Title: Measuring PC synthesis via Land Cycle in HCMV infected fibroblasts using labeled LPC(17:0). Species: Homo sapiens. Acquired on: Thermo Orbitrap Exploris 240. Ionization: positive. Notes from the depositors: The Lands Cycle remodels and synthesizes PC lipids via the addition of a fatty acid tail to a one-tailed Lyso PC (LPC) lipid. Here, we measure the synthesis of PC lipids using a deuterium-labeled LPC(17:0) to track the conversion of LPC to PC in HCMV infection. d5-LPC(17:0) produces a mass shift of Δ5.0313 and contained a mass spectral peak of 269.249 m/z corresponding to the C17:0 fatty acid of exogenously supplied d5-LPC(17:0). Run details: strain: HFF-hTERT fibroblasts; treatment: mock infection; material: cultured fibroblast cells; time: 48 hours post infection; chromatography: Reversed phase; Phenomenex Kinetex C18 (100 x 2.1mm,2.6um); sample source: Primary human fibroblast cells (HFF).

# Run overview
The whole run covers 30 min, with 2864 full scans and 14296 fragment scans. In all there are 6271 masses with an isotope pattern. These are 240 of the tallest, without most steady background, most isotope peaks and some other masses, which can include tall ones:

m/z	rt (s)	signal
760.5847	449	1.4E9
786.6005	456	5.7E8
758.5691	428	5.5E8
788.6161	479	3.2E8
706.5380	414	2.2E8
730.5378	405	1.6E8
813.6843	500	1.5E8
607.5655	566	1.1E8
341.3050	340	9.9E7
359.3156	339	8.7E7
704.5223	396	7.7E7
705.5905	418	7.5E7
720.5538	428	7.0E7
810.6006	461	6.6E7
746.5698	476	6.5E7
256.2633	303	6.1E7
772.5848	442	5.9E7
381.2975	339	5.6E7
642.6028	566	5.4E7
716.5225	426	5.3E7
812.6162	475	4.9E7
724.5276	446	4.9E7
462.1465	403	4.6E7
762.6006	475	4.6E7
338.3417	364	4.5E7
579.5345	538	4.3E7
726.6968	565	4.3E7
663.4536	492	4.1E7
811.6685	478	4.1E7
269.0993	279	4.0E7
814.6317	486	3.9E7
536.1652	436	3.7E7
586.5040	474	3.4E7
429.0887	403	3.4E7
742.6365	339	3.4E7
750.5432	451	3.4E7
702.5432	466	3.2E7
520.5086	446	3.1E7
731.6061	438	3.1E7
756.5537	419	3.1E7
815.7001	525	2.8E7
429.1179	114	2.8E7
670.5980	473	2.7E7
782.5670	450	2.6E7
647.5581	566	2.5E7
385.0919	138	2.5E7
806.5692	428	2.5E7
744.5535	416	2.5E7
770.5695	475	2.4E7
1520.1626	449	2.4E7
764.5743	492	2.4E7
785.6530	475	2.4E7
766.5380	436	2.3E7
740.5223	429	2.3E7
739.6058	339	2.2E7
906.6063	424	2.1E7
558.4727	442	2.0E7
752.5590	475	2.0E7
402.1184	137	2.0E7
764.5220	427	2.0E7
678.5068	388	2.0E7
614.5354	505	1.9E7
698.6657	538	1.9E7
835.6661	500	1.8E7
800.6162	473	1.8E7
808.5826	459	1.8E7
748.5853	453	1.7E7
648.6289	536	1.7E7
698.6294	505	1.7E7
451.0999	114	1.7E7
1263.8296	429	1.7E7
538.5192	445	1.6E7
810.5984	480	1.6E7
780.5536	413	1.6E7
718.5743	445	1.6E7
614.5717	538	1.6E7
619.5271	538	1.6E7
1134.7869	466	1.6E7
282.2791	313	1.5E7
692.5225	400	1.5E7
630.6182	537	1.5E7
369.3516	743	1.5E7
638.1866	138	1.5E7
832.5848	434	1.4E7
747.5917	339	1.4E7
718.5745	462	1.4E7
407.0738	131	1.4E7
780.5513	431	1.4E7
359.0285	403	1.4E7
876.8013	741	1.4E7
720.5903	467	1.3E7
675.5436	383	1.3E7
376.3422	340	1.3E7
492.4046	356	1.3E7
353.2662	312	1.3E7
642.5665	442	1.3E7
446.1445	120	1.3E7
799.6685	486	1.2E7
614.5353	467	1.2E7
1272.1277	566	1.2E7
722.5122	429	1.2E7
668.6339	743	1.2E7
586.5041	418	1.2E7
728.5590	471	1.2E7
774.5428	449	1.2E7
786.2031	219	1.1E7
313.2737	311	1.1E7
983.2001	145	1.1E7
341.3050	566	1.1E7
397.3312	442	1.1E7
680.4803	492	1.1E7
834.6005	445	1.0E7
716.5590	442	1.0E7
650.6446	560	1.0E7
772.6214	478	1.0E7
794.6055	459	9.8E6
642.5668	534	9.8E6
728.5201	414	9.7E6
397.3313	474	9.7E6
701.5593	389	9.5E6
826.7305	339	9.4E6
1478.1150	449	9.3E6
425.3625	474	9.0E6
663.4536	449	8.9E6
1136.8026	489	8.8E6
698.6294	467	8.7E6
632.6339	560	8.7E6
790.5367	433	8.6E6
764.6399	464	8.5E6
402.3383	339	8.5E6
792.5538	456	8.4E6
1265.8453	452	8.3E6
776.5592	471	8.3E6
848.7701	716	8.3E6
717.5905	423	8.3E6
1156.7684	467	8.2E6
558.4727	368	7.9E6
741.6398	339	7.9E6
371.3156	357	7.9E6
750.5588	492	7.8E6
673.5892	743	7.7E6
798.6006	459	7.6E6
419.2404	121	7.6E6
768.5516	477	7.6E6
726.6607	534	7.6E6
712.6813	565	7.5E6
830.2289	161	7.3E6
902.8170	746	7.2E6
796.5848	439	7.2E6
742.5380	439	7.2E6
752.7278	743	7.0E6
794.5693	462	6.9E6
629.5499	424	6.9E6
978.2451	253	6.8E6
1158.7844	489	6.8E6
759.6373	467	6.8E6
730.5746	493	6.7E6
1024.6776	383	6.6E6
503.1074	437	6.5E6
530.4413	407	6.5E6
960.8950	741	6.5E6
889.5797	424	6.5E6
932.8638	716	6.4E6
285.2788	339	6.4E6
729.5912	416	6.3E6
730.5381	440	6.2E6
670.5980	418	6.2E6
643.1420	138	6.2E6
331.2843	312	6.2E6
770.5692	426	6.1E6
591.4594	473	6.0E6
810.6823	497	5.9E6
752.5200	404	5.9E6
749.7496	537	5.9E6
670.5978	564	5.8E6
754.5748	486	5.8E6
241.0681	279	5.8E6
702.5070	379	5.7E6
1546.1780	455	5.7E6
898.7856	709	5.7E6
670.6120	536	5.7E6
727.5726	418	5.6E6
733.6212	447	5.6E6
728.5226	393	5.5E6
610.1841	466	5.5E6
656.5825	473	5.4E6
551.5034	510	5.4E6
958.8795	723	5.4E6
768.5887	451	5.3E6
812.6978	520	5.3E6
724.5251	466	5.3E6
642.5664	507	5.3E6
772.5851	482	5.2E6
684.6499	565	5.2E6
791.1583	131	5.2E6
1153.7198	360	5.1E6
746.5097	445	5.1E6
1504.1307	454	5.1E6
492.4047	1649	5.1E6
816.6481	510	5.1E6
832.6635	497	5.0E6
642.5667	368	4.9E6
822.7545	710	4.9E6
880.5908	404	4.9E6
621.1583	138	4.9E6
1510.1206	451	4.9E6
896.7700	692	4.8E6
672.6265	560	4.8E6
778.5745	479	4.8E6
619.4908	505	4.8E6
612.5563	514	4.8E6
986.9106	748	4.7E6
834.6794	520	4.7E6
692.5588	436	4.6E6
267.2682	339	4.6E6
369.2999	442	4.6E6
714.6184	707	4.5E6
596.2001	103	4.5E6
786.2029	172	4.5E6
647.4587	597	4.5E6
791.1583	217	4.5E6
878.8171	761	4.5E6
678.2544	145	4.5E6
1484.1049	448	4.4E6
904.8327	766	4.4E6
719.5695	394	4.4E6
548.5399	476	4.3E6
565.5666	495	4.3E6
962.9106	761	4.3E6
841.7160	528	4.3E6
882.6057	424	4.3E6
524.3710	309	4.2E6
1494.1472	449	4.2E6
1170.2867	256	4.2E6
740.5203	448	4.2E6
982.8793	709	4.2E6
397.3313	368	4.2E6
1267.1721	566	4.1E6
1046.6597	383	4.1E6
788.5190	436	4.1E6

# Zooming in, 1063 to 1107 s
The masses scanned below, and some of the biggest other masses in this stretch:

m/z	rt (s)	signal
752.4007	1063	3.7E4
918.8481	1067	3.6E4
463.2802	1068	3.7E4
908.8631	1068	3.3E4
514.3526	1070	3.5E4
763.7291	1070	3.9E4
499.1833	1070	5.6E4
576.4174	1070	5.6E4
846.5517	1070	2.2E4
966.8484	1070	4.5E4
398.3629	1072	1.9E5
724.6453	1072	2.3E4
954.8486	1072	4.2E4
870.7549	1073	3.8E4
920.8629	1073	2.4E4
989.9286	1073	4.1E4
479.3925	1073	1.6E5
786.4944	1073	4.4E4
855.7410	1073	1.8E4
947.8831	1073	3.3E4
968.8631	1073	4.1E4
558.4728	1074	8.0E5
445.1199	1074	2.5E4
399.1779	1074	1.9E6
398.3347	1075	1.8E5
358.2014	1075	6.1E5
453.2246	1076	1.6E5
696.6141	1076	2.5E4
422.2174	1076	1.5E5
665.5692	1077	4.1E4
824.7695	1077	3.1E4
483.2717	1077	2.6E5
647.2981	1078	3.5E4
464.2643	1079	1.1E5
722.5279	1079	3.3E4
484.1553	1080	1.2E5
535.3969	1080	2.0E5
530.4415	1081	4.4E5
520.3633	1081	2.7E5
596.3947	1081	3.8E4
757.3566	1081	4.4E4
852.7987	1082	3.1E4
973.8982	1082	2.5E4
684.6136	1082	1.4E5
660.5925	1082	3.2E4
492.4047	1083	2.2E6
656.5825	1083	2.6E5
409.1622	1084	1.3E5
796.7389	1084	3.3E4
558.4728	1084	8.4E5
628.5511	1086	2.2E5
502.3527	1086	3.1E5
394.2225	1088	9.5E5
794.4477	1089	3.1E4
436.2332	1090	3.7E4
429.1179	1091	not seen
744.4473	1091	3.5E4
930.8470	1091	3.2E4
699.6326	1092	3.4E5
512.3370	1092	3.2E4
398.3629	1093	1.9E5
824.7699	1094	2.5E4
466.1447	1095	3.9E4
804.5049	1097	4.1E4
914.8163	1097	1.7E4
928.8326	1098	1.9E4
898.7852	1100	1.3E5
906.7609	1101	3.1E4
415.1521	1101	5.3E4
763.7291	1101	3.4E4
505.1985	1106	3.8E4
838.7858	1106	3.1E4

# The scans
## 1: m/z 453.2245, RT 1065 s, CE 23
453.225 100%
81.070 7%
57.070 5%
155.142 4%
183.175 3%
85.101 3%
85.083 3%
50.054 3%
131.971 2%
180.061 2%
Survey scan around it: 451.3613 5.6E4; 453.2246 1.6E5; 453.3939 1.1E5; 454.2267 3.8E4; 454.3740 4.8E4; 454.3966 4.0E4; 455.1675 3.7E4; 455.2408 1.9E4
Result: Ion formula probably C25H34NaO6+. A better scan would help confirm this.
Peak assignments:
- 453.225 precursor
- 183.175 C12H23O+
- 155.142 C10H19O+
- 85.101 C6H13+
- 81.070 C6H9+
- 57.070 C4H9+

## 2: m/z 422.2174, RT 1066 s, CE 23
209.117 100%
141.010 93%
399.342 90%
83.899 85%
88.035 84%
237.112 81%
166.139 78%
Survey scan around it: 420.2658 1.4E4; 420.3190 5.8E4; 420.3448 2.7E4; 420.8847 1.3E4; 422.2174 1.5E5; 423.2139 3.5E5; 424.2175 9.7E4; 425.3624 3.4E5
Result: Ion formula probably C22H32NO7+. Some main peaks are unassigned, so the spectrum may be mixed.

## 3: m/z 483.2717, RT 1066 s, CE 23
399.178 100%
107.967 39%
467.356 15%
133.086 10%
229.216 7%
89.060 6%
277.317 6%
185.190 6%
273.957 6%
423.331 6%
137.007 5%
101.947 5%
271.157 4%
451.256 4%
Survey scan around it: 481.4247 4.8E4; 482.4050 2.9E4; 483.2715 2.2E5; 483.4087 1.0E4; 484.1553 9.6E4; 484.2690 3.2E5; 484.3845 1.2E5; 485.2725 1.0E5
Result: No formula scored well. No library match.

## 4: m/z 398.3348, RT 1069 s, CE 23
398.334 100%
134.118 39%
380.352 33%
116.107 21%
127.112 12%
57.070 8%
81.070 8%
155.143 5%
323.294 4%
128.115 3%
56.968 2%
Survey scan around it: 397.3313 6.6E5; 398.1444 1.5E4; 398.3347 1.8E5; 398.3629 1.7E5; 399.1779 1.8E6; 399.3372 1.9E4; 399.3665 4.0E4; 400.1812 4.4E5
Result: Composition C24H45O4+; not identified further. What was isolated is the M+1 isotope of that ion. The spectrum may be mixed.

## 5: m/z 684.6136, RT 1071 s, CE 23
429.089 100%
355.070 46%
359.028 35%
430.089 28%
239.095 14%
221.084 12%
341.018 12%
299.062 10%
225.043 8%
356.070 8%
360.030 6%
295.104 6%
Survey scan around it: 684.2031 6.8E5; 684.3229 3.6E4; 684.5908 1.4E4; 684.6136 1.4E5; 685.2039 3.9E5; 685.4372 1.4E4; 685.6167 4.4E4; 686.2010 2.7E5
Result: Reads as siloxane background ion. The spectrum may be mixed.

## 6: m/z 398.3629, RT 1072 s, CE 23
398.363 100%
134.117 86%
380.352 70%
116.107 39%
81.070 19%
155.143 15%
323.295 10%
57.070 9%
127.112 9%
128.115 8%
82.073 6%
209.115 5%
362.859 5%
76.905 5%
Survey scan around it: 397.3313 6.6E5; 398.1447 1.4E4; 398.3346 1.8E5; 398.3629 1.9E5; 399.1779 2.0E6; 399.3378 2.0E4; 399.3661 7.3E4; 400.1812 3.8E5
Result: Tentatively the lipid FA 18:1 amide of diisopropanolamine (C24H47NO3, [M+H]+).
Peak assignments:
- 398.363 precursor
- 380.352 C24H46NO2+ (loss of H2O)
- 323.295 C21H39O2+ (loss of C3H9NO)
- 155.143 C10H19O+
- 134.117 C6H16NO2+
- 127.112 C8H15O+
- 116.107 C6H14NO+
- 81.070 C6H9+
- 57.070 C4H9+

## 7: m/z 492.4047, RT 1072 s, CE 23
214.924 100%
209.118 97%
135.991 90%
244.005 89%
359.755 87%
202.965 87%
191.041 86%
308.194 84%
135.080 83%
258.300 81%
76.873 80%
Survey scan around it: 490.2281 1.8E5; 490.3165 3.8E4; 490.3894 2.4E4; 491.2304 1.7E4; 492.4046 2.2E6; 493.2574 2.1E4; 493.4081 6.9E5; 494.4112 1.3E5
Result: Ion formula probably C30H54NO4+. Some main peaks are unassigned, so the spectrum may be mixed.

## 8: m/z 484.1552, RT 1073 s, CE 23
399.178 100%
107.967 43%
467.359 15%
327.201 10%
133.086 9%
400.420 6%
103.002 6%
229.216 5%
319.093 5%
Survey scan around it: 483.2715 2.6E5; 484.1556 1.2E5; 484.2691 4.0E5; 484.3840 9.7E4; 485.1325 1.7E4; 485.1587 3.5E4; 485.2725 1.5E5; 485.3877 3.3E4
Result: No formula scored well. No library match. The spectrum may be mixed.

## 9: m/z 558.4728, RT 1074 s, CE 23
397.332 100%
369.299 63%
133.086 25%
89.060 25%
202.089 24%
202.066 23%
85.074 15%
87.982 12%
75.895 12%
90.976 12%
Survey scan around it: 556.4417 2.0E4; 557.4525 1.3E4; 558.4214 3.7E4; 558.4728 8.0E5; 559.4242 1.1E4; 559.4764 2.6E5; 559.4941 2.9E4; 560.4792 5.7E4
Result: Ion formula probably C32H64NO6+.
Peak assignments:
- 397.332 C24H45O4+ (loss of C8H19NO2)
- 369.299 C22H41O4+ (loss of C10H23NO2)

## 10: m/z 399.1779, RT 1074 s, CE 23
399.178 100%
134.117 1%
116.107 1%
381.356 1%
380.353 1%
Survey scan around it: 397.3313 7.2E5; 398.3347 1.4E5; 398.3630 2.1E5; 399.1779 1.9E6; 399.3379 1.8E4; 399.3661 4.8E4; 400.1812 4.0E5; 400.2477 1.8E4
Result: Ion formula probably C21H28NaO6+. Another ion of the same compound would help confirm this.

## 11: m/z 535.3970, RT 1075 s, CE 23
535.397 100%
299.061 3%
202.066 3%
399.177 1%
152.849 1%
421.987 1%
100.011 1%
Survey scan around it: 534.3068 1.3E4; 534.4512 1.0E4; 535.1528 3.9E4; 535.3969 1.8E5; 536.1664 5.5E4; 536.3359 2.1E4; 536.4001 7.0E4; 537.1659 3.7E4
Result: Ion formula probably C30H56NaO6+. Another ion of the same compound would help confirm this.

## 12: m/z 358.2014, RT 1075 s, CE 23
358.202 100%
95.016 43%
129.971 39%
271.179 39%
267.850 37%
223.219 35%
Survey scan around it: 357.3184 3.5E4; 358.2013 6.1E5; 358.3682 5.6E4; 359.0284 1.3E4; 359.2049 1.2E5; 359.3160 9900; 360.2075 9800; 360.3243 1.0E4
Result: Ion formula probably C21H28NO4+.

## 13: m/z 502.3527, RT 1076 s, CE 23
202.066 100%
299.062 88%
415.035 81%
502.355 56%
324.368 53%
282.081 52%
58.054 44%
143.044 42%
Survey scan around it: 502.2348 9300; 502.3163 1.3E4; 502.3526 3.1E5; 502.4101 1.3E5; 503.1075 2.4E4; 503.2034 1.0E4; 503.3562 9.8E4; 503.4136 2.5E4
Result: Reads as siloxane background ion. A better scan would help confirm this.

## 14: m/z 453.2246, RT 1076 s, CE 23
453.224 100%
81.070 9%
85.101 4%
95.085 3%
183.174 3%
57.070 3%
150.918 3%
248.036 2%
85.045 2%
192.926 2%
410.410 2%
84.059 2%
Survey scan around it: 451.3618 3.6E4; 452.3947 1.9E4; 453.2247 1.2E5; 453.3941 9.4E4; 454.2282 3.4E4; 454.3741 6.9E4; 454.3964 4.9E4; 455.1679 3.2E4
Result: Ion formula probably C25H34NaO6+.
Peak assignments:
- 453.224 precursor
- 183.174 C12H23O+
- 95.085 C7H11+
- 85.101 C6H13+
- 81.070 C6H9+
- 57.070 C4H9+
Possible structures for C25H34O6 [M+Na]+ (probability):
- Erectquione C, CC(C)=CCC1=C(OC(=O)C(C)C)C(=O)C2=C(C1=O)C1CC(C)(CCC1C(C)(C)O)O2 (0.13)
- not listed (0.87)

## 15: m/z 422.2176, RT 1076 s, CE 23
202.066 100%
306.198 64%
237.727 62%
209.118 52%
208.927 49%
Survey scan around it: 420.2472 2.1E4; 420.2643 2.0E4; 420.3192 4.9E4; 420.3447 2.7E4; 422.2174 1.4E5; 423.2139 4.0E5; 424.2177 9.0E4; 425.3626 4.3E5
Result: Ion formula probably C22H32NO7+. Some main peaks are unassigned, so the spectrum may be mixed.

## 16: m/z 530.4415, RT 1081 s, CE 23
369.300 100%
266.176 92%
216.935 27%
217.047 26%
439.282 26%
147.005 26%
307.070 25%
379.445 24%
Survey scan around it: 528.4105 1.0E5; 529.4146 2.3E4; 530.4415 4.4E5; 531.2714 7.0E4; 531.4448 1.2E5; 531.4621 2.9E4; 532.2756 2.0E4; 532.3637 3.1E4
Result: Ion formula probably C30H60NO6+.
Peak assignments:
- 369.300 C22H41O4+ (loss of C8H19NO2)
- 266.176 C15H24NO3+

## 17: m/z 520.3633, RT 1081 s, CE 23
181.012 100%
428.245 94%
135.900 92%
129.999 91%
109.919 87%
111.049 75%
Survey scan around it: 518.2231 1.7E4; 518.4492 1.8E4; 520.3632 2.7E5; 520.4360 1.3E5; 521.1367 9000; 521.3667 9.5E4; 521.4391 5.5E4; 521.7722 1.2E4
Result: Ion formula probably C30H50NO6+. A better scan would help confirm this. Some main peaks are unassigned, so the spectrum may be mixed.

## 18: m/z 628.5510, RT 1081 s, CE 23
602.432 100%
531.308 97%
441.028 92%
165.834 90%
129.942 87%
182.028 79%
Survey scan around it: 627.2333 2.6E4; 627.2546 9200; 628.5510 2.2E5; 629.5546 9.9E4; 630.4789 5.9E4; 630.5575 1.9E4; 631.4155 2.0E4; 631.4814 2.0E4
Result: Ion formula probably C37H74NO6+. A better scan would help confirm this. Some main peaks are unassigned, so the spectrum may be mixed.

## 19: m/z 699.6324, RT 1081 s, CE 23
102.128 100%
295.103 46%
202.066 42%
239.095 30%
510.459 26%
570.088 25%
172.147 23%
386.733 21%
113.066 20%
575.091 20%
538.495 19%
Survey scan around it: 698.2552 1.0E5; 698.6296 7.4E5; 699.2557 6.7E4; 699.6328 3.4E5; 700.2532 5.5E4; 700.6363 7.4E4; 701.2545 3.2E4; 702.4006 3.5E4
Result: Composition C42H84NO6+; not identified further. What was isolated is the M+1 isotope of that ion.

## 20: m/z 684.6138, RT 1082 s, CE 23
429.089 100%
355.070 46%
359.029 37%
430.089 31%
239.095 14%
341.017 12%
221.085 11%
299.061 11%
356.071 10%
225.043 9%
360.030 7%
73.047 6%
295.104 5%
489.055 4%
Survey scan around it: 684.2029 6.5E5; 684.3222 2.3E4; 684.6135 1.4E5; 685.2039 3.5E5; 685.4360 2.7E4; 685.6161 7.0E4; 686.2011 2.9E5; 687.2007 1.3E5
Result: Reads as siloxane background ion. The spectrum may be mixed.

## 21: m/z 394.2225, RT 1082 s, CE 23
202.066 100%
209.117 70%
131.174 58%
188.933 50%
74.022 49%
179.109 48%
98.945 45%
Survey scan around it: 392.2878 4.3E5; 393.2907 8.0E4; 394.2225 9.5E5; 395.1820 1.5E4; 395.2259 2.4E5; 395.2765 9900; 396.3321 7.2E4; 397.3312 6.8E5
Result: Ion formula probably C21H32NO6+.

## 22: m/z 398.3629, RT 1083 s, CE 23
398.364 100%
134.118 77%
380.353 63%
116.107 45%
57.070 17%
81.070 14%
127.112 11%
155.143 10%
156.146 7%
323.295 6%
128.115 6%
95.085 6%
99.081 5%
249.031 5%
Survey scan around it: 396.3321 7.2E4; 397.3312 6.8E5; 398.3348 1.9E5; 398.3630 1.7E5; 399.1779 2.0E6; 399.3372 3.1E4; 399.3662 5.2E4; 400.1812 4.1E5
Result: Tentatively the lipid FA 18:1 amide of diisopropanolamine (C24H47NO3, [M+H]+). The spectrum may be mixed.
Peak assignments:
- 398.364 precursor
- 380.353 C24H46NO2+ (loss of H2O)
- 323.295 C21H39O2+ (loss of C3H9NO)
- 155.143 C10H19O+
- 134.118 C6H16NO2+
- 127.112 C8H15O+
- 116.107 C6H14NO+
- 99.081 C6H11O+
- 95.085 C7H11+
- 81.070 C6H9+
- 57.070 C4H9+

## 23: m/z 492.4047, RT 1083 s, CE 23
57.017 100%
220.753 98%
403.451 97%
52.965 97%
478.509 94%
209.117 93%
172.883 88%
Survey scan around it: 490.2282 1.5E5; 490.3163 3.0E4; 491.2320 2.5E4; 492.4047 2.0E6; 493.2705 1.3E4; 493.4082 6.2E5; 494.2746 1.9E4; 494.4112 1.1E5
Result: Ion formula probably C30H54NO4+. A better scan would help confirm this. Some main peaks are unassigned, so the spectrum may be mixed.

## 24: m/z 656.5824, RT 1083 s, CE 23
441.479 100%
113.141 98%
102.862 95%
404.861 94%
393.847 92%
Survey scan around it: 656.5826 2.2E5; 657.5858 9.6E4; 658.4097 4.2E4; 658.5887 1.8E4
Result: Ion formula probably C39H78NO6+. Some main peaks are unassigned, so the spectrum may be mixed.

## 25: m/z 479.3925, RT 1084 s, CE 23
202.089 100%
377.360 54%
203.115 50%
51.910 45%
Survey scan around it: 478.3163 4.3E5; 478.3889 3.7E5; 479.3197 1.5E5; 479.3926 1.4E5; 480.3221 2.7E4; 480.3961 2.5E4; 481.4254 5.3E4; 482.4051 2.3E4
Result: Ion formula probably C29H52NO4+. What was isolated is the M+1 isotope of that ion. The spectrum may be mixed.

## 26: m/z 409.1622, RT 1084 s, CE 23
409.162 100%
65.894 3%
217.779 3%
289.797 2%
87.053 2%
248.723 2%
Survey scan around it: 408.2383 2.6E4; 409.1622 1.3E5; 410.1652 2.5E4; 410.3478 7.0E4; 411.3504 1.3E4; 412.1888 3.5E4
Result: Ion formula probably C22H26NaO6+. Another ion of the same compound would help confirm this.

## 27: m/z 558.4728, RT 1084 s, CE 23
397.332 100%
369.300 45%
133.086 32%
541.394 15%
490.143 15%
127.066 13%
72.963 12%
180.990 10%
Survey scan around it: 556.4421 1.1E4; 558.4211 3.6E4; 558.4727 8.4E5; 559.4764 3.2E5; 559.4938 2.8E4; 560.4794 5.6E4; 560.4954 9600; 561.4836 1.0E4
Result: Ion formula probably C32H64NO6+.
Peak assignments:
- 397.332 C24H45O4+ (loss of C8H19NO2)
- 369.300 C22H41O4+ (loss of C10H23NO2)

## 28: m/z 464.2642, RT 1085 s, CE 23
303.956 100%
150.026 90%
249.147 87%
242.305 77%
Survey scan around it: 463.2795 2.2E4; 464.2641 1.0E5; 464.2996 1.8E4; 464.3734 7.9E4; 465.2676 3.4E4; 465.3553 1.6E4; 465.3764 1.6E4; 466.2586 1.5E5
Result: Ion formula probably C25H38NO7+. Some main peaks are unassigned, so the spectrum may be mixed.

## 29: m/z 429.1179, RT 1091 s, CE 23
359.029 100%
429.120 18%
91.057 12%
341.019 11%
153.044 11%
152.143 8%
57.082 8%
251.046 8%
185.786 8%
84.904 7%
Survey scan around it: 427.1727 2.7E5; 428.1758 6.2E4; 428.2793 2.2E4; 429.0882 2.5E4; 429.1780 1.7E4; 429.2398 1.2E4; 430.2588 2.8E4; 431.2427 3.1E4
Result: Reads as siloxane background ion.

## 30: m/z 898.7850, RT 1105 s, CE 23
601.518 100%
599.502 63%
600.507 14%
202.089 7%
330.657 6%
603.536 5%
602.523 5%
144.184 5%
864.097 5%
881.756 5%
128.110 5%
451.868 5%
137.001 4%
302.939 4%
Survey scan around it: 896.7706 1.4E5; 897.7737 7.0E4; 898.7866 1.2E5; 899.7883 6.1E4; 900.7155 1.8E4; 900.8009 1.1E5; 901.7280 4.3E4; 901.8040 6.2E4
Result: Ion C57H104NO6+, likely [M+NH4]+ of C57H100O6; structure open. Likely class: Glycerolipids. A better scan would help confirm this.
Peak assignments:
- 603.536 C39H71O4+
- 601.518 C39H69O4+
- 599.502 C39H67O4+

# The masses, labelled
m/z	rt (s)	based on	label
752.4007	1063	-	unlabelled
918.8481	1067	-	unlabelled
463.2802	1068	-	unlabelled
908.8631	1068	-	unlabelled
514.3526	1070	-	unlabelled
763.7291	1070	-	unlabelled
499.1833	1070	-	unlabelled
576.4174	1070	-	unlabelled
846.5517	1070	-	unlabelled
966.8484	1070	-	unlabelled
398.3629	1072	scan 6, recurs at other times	tentatively FA 18:1 amide of diisopropanolamine, C24H47NO3 [M+H]+, usually a lab contaminant (perhaps background, or a peak's tail)
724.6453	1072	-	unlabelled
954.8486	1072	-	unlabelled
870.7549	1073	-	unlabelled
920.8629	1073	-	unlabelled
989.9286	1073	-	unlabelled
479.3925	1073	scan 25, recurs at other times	perhaps an isotope peak of C29H52NO4+ (perhaps background, or a peak's tail)
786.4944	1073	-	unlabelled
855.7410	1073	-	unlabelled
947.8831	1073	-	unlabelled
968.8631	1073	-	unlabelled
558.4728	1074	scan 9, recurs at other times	tentatively C32H64NO6+ (perhaps background, or a peak's tail)
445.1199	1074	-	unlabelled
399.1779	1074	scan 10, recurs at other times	tentatively C21H28NaO6+ (perhaps background, or a peak's tail)
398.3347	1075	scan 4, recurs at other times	perhaps an isotope peak of C24H45O4+ (perhaps background, or a peak's tail)
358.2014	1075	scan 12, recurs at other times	tentatively C21H28NO4+ (perhaps background, or a peak's tail)
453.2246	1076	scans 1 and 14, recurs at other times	tentatively C25H34NaO6+ (perhaps background, or a peak's tail)
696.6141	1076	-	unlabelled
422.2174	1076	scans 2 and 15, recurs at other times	tentatively C22H32NO7+ (the spectrum may be mixed) (perhaps background, or a peak's tail)
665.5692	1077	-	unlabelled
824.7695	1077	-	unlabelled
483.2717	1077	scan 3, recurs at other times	unlabelled (perhaps background, or a peak's tail)
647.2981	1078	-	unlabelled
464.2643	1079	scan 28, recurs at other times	tentatively C25H38NO7+ (the spectrum may be mixed) (perhaps background, or a peak's tail)
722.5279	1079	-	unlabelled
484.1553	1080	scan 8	unlabelled
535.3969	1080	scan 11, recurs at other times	tentatively C30H56NaO6+ (perhaps background, or a peak's tail)
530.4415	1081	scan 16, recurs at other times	tentatively C30H60NO6+ (perhaps background, or a peak's tail)
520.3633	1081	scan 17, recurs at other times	tentatively C30H50NO6+ (the spectrum may be mixed) (perhaps background, or a peak's tail)
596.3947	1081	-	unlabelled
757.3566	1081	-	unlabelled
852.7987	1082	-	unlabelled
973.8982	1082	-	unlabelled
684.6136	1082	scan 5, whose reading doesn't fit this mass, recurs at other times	unlabelled (perhaps background, or a peak's tail)
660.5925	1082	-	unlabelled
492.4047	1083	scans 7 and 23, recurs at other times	tentatively C30H54NO4+ (the spectrum may be mixed) (perhaps background, or a peak's tail)
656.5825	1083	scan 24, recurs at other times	tentatively C39H78NO6+ (the spectrum may be mixed) (perhaps background, or a peak's tail)
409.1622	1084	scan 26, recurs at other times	tentatively C22H26NaO6+ (perhaps background, or a peak's tail)
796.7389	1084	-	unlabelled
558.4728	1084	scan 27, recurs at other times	tentatively C32H64NO6+ (perhaps background, or a peak's tail)
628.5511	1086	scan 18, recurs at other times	tentatively C37H74NO6+ (the spectrum may be mixed) (perhaps background, or a peak's tail)
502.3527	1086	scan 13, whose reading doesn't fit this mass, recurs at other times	unlabelled (perhaps background, or a peak's tail)
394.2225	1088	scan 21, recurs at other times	tentatively C21H32NO6+ (perhaps background, or a peak's tail)
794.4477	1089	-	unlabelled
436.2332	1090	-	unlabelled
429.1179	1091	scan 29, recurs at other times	probably a siloxane background ion (not in the survey scan, so doubtful) (perhaps background, or a peak's tail)
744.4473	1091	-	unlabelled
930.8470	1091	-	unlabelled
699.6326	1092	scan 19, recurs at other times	perhaps an isotope peak of C42H84NO6+ (perhaps background, or a peak's tail)
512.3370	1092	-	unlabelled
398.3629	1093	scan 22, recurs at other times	tentatively FA 18:1 amide of diisopropanolamine, C24H47NO3 [M+H]+ (the spectrum may be mixed), usually a lab contaminant (perhaps background, or a peak's tail)
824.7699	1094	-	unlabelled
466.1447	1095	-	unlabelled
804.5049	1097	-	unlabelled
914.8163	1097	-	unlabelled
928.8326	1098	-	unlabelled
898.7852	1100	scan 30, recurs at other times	probably C57H100O6 [M+NH4]+ (perhaps background, or a peak's tail)
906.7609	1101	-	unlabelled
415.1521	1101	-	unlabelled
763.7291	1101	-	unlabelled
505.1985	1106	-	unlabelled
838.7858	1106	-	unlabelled